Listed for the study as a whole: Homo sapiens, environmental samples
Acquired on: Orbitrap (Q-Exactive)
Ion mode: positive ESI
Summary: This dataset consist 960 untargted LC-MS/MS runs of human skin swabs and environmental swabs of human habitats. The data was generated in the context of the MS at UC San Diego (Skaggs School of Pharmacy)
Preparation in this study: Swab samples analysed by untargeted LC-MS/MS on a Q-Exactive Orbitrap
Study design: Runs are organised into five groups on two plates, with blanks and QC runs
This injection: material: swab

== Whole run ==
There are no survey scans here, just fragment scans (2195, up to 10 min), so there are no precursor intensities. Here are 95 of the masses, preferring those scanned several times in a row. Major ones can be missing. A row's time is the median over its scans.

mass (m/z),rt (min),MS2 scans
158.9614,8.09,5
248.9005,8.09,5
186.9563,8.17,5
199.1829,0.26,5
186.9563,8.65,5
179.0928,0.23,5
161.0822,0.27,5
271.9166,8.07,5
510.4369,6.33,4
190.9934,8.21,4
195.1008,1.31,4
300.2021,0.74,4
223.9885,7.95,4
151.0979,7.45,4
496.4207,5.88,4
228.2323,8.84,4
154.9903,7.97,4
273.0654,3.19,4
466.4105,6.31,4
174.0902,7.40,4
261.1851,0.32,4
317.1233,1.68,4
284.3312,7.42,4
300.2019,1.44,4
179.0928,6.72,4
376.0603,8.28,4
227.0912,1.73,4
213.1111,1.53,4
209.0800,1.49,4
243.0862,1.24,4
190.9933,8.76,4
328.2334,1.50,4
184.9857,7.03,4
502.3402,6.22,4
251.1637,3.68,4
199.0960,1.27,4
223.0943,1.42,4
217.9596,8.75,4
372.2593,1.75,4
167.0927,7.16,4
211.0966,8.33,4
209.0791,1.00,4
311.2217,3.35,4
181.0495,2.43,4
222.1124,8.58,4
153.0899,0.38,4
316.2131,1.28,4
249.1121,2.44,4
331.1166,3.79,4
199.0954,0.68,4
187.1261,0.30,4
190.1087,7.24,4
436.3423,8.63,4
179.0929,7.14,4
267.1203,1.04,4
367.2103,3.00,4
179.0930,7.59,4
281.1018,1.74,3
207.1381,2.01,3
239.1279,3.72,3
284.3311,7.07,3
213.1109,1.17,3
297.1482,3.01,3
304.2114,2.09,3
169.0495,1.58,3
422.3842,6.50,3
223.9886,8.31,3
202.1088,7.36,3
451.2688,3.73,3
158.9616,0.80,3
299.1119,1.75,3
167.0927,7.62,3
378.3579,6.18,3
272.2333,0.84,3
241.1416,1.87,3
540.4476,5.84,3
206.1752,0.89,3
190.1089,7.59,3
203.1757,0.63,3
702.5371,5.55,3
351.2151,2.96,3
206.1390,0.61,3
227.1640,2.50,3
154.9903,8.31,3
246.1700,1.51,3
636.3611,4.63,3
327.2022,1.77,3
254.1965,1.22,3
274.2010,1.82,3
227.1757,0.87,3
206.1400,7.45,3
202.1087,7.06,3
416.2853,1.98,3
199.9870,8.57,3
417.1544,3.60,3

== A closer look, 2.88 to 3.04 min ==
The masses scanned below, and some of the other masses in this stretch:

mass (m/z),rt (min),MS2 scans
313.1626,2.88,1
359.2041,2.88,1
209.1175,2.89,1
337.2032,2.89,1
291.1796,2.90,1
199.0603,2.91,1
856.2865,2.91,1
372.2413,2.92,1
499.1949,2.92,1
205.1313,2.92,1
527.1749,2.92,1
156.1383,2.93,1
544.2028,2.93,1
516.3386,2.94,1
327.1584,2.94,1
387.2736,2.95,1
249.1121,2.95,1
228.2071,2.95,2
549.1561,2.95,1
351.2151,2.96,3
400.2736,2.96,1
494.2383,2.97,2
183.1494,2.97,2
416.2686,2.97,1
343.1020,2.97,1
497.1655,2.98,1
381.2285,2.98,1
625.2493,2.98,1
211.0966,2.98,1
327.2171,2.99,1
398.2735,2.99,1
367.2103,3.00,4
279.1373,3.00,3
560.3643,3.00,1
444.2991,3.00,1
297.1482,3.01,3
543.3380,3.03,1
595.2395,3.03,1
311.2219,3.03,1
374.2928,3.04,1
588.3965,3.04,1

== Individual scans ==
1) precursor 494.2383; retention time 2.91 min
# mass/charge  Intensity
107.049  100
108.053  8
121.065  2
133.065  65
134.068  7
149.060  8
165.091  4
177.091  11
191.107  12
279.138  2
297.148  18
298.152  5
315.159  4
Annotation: 1,7-bis(4-hydroxyphenyl)-5-[(2R,3R,4S,5S,6R)-3,4,5-trihydroxy-6-(hydroxymethyl)oxan-2-yl]oxyheptan-3-one, C25H32O9, [M+NH4]+, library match (level 2). SMILES C(O)C1OC(OC(CCc2ccc(O)cc2)CC(=O)CCc2ccc(O)cc2)C(O)C(O)C1O A positional isomer or stereoisomer could give the same spectrum. Class: Phenylpropanoids and polyketides > Diarylheptanoids.
Peak formulas, by exact mass:
- 107.049 C7H7O+
- 121.065 C8H9O+
- 133.065 C9H9O+
- 149.060 C9H9O2+
- 165.091 C10H13O2+
- 177.091 C11H13O2+
- 191.107 C12H15O2+
- 297.148 C19H21O3+
- 315.159 C19H23O4+

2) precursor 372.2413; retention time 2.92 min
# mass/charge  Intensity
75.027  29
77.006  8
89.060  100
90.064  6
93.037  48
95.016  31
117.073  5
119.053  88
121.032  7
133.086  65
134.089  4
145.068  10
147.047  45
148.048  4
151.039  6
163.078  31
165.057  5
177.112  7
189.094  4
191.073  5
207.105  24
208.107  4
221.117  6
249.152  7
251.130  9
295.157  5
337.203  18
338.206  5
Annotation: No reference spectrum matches. No confident formula. Precursor loses H2O + NH3 to 337.203. By mass alone: 133.086 C6H13O3+, 89.060 C4H9O2+.

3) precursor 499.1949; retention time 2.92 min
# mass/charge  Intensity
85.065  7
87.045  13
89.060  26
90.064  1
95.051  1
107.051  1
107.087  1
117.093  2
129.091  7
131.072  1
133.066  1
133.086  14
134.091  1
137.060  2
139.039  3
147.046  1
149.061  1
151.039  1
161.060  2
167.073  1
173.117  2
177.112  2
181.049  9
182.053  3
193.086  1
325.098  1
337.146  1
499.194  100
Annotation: Elutes with scan 1, and together they fit one molecule, C25H32O9, as [M+NH4]+ there and [M+Na]+ here. From this scan alone: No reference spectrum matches. No confident formula. By mass alone: 139.039 C7H7O3+, 137.060 C8H9O2+, 133.086 C6H13O3+, 129.091 C7H13O2+, 89.060 C4H9O2+, 87.045 C4H7O2+, 85.065 C5H9O+.

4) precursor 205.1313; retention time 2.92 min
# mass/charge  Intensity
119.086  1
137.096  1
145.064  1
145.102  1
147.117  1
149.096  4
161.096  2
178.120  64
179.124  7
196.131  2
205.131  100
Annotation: Tentative composition C10H18N2NaO+. Confidence 0.85.
Peak formulas, by exact mass:
- 149.096 C10H13O+
- 178.120 C9H17NNaO+
- 205.131 C10H18N2NaO+ precursor

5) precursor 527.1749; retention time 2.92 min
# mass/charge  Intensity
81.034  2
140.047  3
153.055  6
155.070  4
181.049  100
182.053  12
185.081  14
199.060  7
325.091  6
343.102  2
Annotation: [M+H]+ of C24H30O13; a weak lead is COc1cc(C(=O)OCC2OC(Oc3cc(OC)c(OC)c(OC)c3)C(O)C(O)C2O)cc(OC)c1O or something close to it. Confidence 0.53. Class: Tannins.
Ranked candidates for C24H30O13 [M+H]+:
- 0.12 COc1cc(C(=O)OCC2OC(Oc3cc(OC)c(OC)c(OC)c3)C(O)C(O)C2O)cc(OC)c1O
- 0.04 COc1cc(OC)c(OC2OC(COC(=O)c3cc(OC)c(O)c(OC)c3)C(O)C(O)C2O)c(OC)c1 (in silico)
- 0.84 not listed
Peak formulas, by exact mass:
- 153.055 C8H9O3+
- 155.070 C8H11O3+
- 181.049 C9H9O4+
- 185.081 C9H13O4+
- 199.060 C9H11O5+
- 325.091 C15H17O8+

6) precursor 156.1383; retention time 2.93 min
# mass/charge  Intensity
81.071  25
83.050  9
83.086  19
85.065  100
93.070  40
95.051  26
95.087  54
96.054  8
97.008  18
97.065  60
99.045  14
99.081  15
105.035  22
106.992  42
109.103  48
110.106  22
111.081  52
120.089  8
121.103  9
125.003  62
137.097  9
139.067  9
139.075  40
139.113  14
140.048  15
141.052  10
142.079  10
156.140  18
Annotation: Ion formula C9H18NO+; adduct and structure open.

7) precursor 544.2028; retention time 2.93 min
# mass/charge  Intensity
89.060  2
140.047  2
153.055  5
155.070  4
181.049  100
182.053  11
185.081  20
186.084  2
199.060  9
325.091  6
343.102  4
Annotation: Appears at about the same time as scan 5, and together they fit one molecule, C24H30O13, as [M+H]+ there and [M+NH4]+ here. [M+NH4]+ of C24H30O13; a weak lead is COc1cc(C(=O)OCC2OC(Oc3cc(OC)c(OC)c(OC)c3)C(O)C(O)C2O)cc(OC)c1O or something close to it. Confidence 0.53. Class: Tannins.
Ranked candidates for C24H30O13 [M+NH4]+:
- 0.38 COc1cc(C(=O)OCC2OC(Oc3cc(OC)c(OC)c(OC)c3)C(O)C(O)C2O)cc(OC)c1O
- 0.62 not listed
Peak formulas, by exact mass:
- 153.055 C8H9O3+
- 181.049 C9H9O4+
- 185.081 C9H13O4+
- 199.060 C9H11O5+
- 325.091 C15H17O8+
- 343.102 C15H19O9+

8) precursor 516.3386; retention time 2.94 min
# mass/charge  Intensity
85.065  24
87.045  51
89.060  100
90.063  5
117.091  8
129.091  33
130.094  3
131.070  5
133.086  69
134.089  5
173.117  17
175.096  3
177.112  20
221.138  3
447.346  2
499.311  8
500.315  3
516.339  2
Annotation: [M+NH4]+ of C23H46O11; best candidate, uncertain: C=CCOCCOCCOCCOCCOCCOCCOCCOCCOCCOCCO. Confidence 0.61. Class: Organooxygen compounds.
Ranked candidates for C23H46O11 [M+NH4]+:
- 0.61 C=CCOCCOCCOCCOCCOCCOCCOCCOCCOCCOCCO
- 0.39 not listed
Peak formulas, by exact mass:
- 85.065 C5H9O+
- 87.045 C4H7O2+
- 89.060 C4H9O2+
- 117.091 C6H13O2+
- 129.091 C7H13O2+
- 131.070 C6H11O3+
- 133.086 C6H13O3+
- 173.117 C9H17O3+
- 177.112 C8H17O4+
- 499.311 C23H47O11+
- 516.339 C23H50NO11+ precursor

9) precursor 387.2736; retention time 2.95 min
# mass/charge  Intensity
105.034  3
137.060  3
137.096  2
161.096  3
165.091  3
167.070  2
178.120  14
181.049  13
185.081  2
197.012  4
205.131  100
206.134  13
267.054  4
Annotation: Ion formula C20H36N4NaO2+; adduct and structure open. This scan alone may not settle the call. Confidence 0.94.
Peak formulas, by exact mass:
- 178.120 C9H17NNaO+
- 205.131 C10H18N2NaO+

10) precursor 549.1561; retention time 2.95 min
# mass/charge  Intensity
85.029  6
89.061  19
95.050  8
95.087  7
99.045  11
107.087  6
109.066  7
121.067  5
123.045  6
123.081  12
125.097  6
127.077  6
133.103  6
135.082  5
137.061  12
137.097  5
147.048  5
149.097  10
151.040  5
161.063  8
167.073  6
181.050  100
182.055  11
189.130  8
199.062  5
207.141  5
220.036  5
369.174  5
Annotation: Comes out with scan 5, and the two masses fit one molecule, C24H30O13, as [M+H]+ there and [M+Na]+ here. [M+Na]+ of C24H30O13; a weak lead is COc1cc(C(=O)OCC2OC(Oc3cc(OC)c(OC)c(OC)c3)C(O)C(O)C2O)cc(OC)c1O or something close to it. This scan alone may not settle the call. Confidence 0.51.
Ranked candidates for C24H30O13 [M+Na]+:
- 0.15 COc1cc(C(=O)OCC2OC(Oc3cc(OC)c(OC)c(OC)c3)C(O)C(O)C2O)cc(OC)c1O
- 0.85 not listed
Peak formulas, by exact mass:
- 85.029 C4H5O2+
- 95.087 C7H11+
- 99.045 C5H7O2+
- 123.045 C7H7O2+
- 123.081 C8H11O+
- 125.097 C8H13O+
- 137.097 C9H13O+
- 149.097 C10H13O+
- 181.050 C9H9O4+

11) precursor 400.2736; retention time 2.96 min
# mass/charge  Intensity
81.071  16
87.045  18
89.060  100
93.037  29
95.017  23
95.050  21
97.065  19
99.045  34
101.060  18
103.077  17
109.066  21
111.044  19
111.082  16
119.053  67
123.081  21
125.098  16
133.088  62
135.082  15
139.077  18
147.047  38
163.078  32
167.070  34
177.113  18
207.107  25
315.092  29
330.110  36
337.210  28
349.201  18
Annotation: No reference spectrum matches. No confident formula. By mass alone: 123.081 C8H11O+, 111.044 C6H7O2+, 101.060 C5H9O2+, 99.045 C5H7O2+, 97.065 C6H9O+, 95.050 C6H7O+, 89.060 C4H9O2+.

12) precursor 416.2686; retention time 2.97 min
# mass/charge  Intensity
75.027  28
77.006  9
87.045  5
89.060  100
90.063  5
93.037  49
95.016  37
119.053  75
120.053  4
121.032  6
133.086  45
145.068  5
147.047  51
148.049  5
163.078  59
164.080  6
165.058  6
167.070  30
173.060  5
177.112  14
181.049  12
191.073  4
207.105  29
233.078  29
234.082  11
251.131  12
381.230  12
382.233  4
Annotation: Tentative composition C18H42NO7S+. The call may need more than this one scan. Confidence 0.64.
Ranked candidates for C18H38O7S [M+NH4]+:
- 0.18 2-[2-(2-dodecoxyethoxy)ethoxy]ethyl hydrogen sulfate, CCCCCCCCCCCCOCCOCCOCCOS(=O)(=O)O
- 0.82 not listed
Peak formulas, by exact mass:
- 75.027 C3H7S+
- 77.006 C2H5OS+
- 87.045 C4H7O2+
- 89.060 C4H9O2+
- 93.037 C3H9OS+
- 95.016 C2H7O2S+
- 119.053 C5H11OS+
- 121.032 C4H9O2S+
- 133.086 C6H13O3+
- 145.068 C7H13OS+
- 147.047 C6H11O2S+
- 163.078 C7H15O2S+
- 167.070 C9H11O3+
- 177.112 C8H17O4+
- 207.105 C9H19O3S+
- 381.230 C18H37O6S+

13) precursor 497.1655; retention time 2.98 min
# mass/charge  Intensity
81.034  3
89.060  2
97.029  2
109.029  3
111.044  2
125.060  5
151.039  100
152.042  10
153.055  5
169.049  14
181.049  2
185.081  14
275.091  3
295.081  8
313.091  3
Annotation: [M+H]+ of C23H28O12; a weak lead is COc1cc(C(=O)OCC2OC(Oc3cc(OC)c(OC)c(OC)c3)C(O)C(O)C2O)ccc1O or something close to it. Confidence 0.53. Class: Tannins.
Peak formulas, by exact mass:
- 125.060 C7H9O2+
- 151.039 C8H7O3+
- 153.055 C8H9O3+
- 169.049 C8H9O4+
- 185.081 C9H13O4+
- 295.081 C14H15O7+

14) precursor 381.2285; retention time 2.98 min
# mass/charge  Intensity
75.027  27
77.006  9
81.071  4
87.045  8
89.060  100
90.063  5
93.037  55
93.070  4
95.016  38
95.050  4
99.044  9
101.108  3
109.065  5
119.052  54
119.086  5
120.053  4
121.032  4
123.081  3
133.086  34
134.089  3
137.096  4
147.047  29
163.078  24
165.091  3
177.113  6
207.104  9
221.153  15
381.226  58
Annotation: Tentative composition C21H33O6+. This scan alone may not settle the call. Much of the strong signal is not assigned to this ion.

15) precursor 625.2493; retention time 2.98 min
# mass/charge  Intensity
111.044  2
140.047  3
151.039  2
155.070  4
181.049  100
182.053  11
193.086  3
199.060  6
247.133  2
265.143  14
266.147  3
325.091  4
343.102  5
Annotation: [M+H]+ of C30H40O14; a weak lead is COc1cc(C(=O)OCC2OC(OC3CC4(C)COC(C)(C3)C4(O)C=CC(C)=CC(=O)O)C(O)C(O)C2O)cc(OC)c1O or something close to it. Confidence 0.64. Class: Tannins.
Peak formulas, by exact mass:
- 181.049 C9H9O4+
- 199.060 C9H11O5+
- 265.143 C15H21O4+
- 325.091 C15H17O8+
- 343.102 C15H19O9+

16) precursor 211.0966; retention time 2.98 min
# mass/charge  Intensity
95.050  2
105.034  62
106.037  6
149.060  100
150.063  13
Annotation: Likely 2-(2-Hydroxyethoxy)ethyl benzoate, O=C(OCCOCCO)c1ccccc1 (C11H14O4, [M+H]+). Confidence 0.76. Class: Benzene and substituted derivatives.
Ranked candidates for C11H14O4 [M+H]+:
- 0.76 2-(2-Hydroxyethoxy)ethyl benzoate, O=C(OCCOCCO)c1ccccc1
- 0.24 not listed
Peak formulas, by exact mass:
- 105.034 C7H5O+ benzoyl
- 149.060 C9H9O2+ (piece *CCOC(=O)c1ccccc1)

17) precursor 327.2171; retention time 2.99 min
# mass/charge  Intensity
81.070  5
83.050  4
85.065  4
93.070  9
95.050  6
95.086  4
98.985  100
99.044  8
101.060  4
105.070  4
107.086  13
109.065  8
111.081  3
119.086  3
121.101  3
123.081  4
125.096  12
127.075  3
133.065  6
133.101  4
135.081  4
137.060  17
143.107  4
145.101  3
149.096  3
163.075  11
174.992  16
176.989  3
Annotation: Ion formula C18H31O5+; adduct and structure open. This scan alone may not settle the call. Much of the strong signal is not assigned to this ion.

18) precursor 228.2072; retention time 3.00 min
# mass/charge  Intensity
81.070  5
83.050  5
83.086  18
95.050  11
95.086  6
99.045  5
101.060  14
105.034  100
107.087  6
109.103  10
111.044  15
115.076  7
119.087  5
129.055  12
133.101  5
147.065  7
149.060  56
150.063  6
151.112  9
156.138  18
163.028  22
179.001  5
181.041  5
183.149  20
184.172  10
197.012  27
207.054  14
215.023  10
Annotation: Tentative composition C12H26N3O+. This scan alone may not settle the call.

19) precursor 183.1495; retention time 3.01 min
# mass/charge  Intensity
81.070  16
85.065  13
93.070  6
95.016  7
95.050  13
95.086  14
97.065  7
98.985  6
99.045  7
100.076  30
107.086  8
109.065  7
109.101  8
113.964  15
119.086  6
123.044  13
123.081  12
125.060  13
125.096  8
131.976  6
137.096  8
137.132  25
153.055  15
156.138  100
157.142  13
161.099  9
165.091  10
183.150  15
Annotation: Likely formula C10H18N2O ([M+H]+, ion C10H19N2O+). This scan alone may not settle the call. Confidence 0.76.
Peak formulas, by exact mass:
- 81.070 C6H9+
- 85.065 C5H9O+
- 93.070 C7H9+
- 95.050 C6H7O+
- 95.086 C7H11+
- 97.065 C6H9O+
- 100.076 C5H10NO+
- 107.086 C8H11+
- 109.065 C7H9O+
- 109.101 C8H13+
- 119.086 C9H11+
- 123.081 C8H11O+
- 125.096 C8H13O+
- 137.096 C9H13O+
- 156.138 C9H18NO+
- 183.150 C10H19N2O+ precursor

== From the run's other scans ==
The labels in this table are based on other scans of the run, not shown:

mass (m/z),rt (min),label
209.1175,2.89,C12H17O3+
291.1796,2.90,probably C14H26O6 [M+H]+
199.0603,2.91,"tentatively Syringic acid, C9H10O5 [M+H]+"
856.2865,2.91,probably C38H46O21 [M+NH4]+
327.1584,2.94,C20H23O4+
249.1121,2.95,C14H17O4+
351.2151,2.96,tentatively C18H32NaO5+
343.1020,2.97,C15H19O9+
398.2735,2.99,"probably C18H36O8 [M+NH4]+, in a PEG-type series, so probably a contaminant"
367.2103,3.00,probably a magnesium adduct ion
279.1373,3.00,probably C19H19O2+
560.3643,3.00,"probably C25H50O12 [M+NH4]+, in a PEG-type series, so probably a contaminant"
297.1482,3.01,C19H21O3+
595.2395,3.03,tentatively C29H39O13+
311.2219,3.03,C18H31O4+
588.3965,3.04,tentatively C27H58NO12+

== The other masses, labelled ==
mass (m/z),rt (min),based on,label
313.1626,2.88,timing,probably [M+Na]+ of the molecule that gives 291.1796 (C14H26O6)
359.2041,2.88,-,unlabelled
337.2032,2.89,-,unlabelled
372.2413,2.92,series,"likely an ethoxylated polymer, in a series 44.026 Da apart in neutral mass"
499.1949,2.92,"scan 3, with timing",probably [M+Na]+ of the molecule that gives 494.2383 (C25H32O9)
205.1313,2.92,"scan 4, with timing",probably [M+Na]+ of the molecule that gives 183.1494 (C10H18N2O)
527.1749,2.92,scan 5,"tentatively COc1cc(C(=O)OCC2OC(Oc3cc(OC)c(OC)c(OC)c3)C(O)C(O)C2O)cc(OC)c1O or an isomer, C24H30O13 [M+H]+"
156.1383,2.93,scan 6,probably C9H18NO+
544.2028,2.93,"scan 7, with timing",probably [M+NH4]+ of the molecule that gives 527.1749 (C24H30O13)
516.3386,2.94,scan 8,"tentatively C=CCOCCOCCOCCOCCOCCOCCOCCOCCOCCOCCO, C23H46O11 [M+NH4]+, usually a lab contaminant"
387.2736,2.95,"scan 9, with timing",probably [2M+Na]+ of the molecule that gives 183.1494 (C10H18N2O)
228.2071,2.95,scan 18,tentatively C12H26N3O+
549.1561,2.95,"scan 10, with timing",probably [M+Na]+ of the molecule that gives 527.1749 (C24H30O13)
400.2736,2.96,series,"likely an ethoxylated polymer, in a series 44.026 Da apart in neutral mass"
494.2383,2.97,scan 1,"putatively 1,7-bis(4-hydroxyphenyl)-5-[(2R,3R,4S,5S,6R)-3,4,5-trihydroxy-6-(hydroxymethyl)oxan-2-yl]oxyheptan-3-one or an isomer, C25H32O9 [M+NH4]+"
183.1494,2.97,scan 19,probably C10H18N2O [M+H]+
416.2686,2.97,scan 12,"tentatively C18H42NO7S+, in a PEG-type series, so probably a contaminant"
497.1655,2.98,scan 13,"tentatively COc1cc(C(=O)OCC2OC(Oc3cc(OC)c(OC)c(OC)c3)C(O)C(O)C2O)ccc1O or an isomer, C23H28O12 [M+H]+"
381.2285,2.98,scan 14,tentatively C21H33O6+ (the spectrum may be mixed)
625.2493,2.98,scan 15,"tentatively COc1cc(C(=O)OCC2OC(OC3CC4(C)COC(C)(C3)C4(O)C=CC(C)=CC(=O)O)C(O)C(O)C2O)cc(OC)c1O or an isomer, C30H40O14 [M+H]+"
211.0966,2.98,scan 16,"likely 2-(2-Hydroxyethoxy)ethyl benzoate, C11H14O4 [M+H]+, usually a lab contaminant"
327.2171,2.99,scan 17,probably C18H31O5+ (the spectrum may be mixed)
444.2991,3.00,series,"likely an ethoxylated polymer, in a series 44.026 Da apart in neutral mass"
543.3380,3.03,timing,"probably [M+H]+ of the molecule that gives 560.3643 (C25H50O12), in a PEG-type series, so probably a contaminant"
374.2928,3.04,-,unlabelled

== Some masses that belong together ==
- At 2.90 min, 2 masses probably come from one molecule, C14H26O6: 291.1796 [M+H]+ and 313.1626 [M+Na]+.
- At 2.92 min, 3 masses probably come from one molecule, tentatively COc1cc(C(=O)OCC2OC(Oc3cc(OC)c(OC)c(OC)c3)C(O)C(O)C2O)cc(OC)c1O or an isomer (C24H30O13): 527.1749 [M+H]+, 549.1561 [M+Na]+ and 544.2028 [M+NH4]+.
- At 2.97 min, 2 masses probably come from one molecule, putatively 1,7-bis(4-hydroxyphenyl)-5-[(2R,3R,4S,5S,6R)-3,4,5-trihydroxy-6-(hydroxymethyl)oxan-2-yl]oxyheptan-3-one or an isomer (C25H32O9): 494.2383 [M+NH4]+ and 499.1949 [M+Na]+.
- At 2.97 min, 3 masses probably come from one molecule, C10H18N2O: 183.1494 [M+H]+, 205.1313 [M+Na]+ and 387.2736 [2M+Na]+.
- At 3.00 min, 2 masses probably come from one molecule, C25H50O12, in a PEG-type series, so probably a contaminant: 560.3643 [M+NH4]+ and 543.3380 [M+H]+.